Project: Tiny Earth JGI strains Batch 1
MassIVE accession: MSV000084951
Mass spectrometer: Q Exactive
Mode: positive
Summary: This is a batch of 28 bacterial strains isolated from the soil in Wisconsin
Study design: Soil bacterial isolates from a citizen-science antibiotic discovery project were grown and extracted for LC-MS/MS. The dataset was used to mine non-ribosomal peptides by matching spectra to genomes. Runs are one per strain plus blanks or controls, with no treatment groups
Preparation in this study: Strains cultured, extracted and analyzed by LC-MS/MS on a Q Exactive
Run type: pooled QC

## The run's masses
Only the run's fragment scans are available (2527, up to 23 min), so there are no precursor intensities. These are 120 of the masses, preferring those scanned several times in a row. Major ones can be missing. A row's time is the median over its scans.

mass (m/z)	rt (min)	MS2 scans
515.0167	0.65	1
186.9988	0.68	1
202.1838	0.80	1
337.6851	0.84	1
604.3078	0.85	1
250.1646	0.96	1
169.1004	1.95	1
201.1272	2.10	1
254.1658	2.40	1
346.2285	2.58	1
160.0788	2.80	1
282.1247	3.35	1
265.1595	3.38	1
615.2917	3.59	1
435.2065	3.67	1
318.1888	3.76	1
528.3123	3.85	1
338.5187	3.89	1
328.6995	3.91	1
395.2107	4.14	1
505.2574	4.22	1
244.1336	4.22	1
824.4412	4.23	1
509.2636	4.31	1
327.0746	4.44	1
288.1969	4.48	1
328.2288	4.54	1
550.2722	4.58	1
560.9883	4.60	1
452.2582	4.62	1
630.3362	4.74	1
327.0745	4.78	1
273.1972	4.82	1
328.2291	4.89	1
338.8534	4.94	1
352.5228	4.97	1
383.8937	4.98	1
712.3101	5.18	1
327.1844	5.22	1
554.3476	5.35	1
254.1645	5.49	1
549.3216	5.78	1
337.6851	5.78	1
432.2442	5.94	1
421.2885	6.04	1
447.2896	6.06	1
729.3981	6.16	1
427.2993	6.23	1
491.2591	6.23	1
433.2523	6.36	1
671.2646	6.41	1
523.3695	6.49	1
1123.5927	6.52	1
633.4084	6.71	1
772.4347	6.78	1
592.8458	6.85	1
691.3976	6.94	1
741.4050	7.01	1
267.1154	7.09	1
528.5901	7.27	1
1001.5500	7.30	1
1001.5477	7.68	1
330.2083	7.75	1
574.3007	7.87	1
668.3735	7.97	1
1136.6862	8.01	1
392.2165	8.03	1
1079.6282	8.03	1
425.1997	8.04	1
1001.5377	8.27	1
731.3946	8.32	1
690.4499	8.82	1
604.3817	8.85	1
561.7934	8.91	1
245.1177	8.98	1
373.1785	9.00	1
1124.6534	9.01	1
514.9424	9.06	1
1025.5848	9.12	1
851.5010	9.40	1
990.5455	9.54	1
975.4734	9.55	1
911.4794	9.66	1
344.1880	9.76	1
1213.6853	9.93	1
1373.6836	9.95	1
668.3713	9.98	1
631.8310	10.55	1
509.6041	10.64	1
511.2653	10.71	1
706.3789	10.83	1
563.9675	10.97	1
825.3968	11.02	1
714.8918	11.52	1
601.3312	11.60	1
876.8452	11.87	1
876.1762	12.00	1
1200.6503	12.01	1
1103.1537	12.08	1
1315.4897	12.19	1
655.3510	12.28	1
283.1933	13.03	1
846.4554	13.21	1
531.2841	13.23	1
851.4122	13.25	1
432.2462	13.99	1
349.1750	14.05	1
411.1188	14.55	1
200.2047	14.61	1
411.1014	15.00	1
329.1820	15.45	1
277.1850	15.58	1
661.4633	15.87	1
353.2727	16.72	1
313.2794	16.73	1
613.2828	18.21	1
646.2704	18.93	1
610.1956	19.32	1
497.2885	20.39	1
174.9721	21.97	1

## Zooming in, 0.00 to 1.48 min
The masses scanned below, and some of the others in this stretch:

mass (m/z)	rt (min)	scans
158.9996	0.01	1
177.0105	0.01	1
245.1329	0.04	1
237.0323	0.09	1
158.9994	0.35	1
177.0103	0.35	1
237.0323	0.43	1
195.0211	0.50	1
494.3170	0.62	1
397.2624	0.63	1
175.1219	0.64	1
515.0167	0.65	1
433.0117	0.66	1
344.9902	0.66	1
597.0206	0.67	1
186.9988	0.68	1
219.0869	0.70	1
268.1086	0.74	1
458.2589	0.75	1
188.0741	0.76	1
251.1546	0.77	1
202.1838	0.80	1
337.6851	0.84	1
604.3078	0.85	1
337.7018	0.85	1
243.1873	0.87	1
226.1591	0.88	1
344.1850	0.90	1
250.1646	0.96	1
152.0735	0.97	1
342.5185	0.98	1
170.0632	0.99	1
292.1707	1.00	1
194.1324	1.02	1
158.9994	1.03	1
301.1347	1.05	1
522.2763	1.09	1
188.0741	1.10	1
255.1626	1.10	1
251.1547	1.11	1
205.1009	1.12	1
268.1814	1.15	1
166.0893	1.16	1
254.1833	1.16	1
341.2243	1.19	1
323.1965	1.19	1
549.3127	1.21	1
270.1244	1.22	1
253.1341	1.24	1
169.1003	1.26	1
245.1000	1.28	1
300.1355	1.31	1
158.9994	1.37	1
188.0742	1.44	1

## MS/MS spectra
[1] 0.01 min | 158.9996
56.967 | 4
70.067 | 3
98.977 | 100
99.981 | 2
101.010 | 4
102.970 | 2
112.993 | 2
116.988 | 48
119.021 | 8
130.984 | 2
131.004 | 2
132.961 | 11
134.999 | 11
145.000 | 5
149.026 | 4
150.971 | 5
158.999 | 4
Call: Losses from the precursor: C2H2O to 116.988, C2H4O2 to 98.977.

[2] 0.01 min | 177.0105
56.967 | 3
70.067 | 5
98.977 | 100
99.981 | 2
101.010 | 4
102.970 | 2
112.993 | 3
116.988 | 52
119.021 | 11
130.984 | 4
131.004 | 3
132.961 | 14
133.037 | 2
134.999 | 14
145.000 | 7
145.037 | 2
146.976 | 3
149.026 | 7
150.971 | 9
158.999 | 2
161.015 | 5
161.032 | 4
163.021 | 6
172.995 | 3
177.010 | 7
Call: Losses from the precursor: C2H2O to 134.999, C2H4O2 to 116.988.

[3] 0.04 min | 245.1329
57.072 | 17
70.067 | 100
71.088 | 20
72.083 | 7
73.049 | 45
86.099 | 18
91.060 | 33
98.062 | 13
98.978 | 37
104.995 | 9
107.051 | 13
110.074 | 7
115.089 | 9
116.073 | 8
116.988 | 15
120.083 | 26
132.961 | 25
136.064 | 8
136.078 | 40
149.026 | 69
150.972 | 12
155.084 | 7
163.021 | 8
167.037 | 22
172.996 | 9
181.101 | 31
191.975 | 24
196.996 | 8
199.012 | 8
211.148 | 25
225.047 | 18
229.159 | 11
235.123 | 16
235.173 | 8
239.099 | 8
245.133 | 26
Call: Best ion formula, uncertain: C11H21N2O2S+. The call may need more than this one scan. Much of the strong signal is not assigned to this ion.

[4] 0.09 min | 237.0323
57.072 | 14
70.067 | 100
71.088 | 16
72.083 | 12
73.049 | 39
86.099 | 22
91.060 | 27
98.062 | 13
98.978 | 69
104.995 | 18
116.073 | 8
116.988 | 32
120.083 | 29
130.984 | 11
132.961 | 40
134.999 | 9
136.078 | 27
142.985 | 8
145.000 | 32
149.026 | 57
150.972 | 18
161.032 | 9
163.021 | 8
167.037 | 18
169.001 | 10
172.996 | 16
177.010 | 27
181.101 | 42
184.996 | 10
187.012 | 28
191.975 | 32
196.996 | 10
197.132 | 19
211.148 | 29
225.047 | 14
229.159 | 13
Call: Losses from the precursor: C2H7N to 191.975, C2H4O2 to 177.010.

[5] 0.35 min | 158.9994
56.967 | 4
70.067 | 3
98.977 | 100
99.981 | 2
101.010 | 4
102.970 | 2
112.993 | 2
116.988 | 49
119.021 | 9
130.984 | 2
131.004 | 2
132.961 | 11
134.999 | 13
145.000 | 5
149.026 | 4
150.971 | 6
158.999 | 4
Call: Losses from the precursor: C2H2O to 116.988, C2H4O2 to 98.977.

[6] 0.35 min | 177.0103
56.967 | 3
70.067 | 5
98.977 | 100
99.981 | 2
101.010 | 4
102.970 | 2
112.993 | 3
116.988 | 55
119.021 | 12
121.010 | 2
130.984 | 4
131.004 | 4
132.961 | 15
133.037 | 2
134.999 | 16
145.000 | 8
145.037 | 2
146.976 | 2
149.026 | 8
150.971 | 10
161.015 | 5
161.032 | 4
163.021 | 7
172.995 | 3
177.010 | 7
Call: Losses from the precursor: C2H2O to 134.999, C2H4O2 to 116.988.

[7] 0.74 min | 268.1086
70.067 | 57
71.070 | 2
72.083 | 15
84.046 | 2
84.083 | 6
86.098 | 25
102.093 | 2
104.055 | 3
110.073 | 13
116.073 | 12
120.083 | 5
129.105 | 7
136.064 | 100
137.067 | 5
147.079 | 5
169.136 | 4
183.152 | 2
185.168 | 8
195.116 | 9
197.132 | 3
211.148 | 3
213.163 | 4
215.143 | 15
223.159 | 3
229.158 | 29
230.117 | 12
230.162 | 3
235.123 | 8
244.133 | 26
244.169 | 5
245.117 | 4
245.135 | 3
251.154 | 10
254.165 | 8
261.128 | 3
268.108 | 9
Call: Best ion formula, uncertain: C15H14N3O2+. Much of the strong signal is not assigned to this ion.

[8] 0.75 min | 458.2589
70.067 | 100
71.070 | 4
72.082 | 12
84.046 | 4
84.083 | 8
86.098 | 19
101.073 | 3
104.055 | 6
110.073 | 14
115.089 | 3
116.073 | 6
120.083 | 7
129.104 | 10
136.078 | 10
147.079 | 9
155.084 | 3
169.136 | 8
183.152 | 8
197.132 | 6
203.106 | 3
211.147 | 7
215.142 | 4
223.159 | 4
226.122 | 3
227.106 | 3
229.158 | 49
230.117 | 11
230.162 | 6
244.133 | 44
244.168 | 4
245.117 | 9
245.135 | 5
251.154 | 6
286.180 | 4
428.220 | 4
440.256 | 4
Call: Best ion formula, uncertain: C23H40NO6S+. The call may need more than this one scan. Much of the strong signal is not assigned to this ion.

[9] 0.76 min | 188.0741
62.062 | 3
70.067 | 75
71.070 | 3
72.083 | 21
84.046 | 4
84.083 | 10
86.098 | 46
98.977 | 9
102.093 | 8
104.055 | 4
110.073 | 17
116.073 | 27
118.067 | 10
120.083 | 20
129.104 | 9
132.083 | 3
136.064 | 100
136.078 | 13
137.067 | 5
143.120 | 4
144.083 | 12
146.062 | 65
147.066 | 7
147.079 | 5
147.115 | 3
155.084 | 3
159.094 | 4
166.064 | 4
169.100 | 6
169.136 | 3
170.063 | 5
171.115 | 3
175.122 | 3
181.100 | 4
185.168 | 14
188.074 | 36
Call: Best ion formula, uncertain: C8H14NO2S+. The call may need more than this one scan. Much of the strong signal is not assigned to this ion.

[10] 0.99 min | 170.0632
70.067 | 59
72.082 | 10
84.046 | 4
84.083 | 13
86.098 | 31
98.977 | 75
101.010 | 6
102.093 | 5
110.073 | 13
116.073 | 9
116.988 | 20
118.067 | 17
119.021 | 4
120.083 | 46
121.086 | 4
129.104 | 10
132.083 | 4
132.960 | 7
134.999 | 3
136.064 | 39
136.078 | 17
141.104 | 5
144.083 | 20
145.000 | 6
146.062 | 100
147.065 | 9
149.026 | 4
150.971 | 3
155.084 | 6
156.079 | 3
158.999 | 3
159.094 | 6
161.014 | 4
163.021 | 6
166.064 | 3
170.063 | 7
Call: Best ion formula, uncertain: C8H12NOS+. Another ion of the same compound would help confirm this. Much of the strong signal is not assigned to this ion.

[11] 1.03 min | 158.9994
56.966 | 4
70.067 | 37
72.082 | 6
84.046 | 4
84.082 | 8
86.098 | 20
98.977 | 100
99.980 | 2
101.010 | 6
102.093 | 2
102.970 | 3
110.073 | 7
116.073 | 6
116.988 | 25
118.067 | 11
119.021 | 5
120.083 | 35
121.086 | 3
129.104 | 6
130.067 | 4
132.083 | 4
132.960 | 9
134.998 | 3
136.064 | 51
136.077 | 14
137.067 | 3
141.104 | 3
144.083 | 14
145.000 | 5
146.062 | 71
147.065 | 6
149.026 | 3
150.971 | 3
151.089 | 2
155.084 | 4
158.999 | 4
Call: Losses from the precursor: C2H2O to 116.988, C2H4O2 to 98.977.

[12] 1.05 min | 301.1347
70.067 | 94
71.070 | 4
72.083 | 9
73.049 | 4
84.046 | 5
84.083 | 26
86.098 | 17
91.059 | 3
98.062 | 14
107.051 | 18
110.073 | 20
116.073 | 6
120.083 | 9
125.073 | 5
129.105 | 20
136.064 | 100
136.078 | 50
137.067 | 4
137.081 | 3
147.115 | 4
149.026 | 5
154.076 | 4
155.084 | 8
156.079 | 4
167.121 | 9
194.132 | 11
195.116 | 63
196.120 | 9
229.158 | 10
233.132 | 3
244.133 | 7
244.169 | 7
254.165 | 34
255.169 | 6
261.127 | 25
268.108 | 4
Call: Best ion formula, uncertain: C20H17N2O+. The call may need more than this one scan. Much of the strong signal is not assigned to this ion.

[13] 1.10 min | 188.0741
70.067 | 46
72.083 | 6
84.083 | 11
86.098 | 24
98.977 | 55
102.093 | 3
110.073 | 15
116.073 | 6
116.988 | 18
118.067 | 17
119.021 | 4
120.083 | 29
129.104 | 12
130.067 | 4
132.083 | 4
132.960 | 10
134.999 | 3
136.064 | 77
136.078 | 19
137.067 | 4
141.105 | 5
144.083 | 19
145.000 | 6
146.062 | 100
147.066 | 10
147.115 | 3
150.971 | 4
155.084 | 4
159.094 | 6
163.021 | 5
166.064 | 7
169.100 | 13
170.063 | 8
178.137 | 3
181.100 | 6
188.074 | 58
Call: Best ion formula, uncertain: C8H14NO2S+. This scan alone may not settle the call.

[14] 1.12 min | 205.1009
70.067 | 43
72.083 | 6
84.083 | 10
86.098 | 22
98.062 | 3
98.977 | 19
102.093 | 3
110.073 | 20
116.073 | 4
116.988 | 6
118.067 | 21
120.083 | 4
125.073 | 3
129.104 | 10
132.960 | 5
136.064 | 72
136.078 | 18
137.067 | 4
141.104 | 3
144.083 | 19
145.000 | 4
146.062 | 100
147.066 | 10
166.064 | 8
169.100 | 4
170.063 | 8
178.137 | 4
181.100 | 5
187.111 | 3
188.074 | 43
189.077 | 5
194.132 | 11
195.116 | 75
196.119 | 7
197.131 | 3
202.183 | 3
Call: Best ion formula, uncertain: C8H17N2O2S+. Another ion of the same compound would help confirm this.

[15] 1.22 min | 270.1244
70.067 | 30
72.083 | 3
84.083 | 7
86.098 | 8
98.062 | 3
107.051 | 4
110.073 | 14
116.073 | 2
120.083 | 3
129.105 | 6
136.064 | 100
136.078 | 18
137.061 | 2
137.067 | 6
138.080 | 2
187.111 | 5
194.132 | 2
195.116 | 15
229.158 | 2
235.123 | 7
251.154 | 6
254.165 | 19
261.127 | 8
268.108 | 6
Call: Best ion formula, uncertain: C15H16N3O2+.
Peak assignments: 136.064: C7H8N2O+•

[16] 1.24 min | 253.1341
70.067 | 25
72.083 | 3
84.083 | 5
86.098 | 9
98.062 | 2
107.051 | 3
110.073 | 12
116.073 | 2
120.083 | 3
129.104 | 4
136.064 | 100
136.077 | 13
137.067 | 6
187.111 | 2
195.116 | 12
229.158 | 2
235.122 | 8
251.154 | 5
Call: Ranked ion formulas (unconfirmed): C16H17N2O+ 0.74. The first would be C16H16N2O as [M+H]+.

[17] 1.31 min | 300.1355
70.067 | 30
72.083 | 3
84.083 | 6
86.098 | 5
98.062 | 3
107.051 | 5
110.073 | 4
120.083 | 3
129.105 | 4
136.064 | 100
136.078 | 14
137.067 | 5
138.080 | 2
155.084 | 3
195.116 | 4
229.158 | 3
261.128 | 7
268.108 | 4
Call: Ranked ion formulas (unconfirmed): C16H18N3O3+ 0.10.

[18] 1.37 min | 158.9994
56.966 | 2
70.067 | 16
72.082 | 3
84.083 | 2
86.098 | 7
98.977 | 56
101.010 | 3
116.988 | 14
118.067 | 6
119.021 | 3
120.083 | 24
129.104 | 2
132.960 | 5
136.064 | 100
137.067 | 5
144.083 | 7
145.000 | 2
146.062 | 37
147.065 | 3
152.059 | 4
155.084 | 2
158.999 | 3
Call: Losses from the precursor: C2H2O to 116.988, C2H4O2 to 98.977.

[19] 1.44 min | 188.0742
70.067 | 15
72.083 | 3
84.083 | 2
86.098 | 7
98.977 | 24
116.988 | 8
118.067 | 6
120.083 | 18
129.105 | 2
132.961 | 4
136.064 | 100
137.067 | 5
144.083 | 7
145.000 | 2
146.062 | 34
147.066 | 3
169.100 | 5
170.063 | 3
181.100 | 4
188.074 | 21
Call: Best ion formula, uncertain: C8H14NO2S+. This scan alone may not settle the call. Much of the strong signal is not assigned to this ion.

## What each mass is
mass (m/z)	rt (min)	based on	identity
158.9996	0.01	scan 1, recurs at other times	unknown (perhaps background, or a peak's tail)
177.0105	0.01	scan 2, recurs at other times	unknown (perhaps background, or a peak's tail)
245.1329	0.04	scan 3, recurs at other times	tentatively C11H21N2O2S+ (the spectrum may be mixed) (perhaps background, or a peak's tail)
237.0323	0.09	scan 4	unknown
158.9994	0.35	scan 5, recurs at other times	unknown (perhaps background, or a peak's tail)
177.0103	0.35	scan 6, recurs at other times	unknown (perhaps background, or a peak's tail)
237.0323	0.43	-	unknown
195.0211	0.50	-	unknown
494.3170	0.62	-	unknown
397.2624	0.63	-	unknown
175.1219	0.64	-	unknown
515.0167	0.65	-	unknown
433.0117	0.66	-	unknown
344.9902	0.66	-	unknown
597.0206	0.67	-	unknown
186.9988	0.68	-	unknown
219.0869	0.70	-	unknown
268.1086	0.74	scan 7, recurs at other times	tentatively C15H14N3O2+ (the spectrum may be mixed) (perhaps background, or a peak's tail)
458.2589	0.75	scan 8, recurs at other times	tentatively C23H40NO6S+ (the spectrum may be mixed) (perhaps background, or a peak's tail)
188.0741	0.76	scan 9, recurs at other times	tentatively C8H14NO2S+ (the spectrum may be mixed) (perhaps background, or a peak's tail)
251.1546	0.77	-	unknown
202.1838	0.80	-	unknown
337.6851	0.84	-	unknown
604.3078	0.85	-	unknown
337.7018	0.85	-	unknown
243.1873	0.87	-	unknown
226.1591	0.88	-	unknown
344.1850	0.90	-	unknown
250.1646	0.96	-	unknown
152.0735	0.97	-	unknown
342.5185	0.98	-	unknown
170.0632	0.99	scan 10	tentatively C8H12NOS+ (the spectrum may be mixed)
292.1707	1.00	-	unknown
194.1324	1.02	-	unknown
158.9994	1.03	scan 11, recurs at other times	unknown (perhaps background, or a peak's tail)
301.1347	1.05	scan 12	tentatively C20H17N2O+ (the spectrum may be mixed)
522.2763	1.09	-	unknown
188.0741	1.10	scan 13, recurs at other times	tentatively C8H14NO2S+ (perhaps background, or a peak's tail)
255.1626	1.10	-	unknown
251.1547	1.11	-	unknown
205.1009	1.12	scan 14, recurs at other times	tentatively C8H17N2O2S+ (perhaps background, or a peak's tail)
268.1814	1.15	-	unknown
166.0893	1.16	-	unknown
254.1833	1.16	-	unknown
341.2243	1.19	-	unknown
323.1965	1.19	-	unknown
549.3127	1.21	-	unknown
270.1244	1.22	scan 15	tentatively C15H16N3O2+
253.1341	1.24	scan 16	unknown
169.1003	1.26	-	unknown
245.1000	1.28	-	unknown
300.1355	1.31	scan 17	unknown
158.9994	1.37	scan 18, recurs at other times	unknown (perhaps background, or a peak's tail)
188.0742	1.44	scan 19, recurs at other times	tentatively C8H14NO2S+ (the spectrum may be mixed) (perhaps background, or a peak's tail)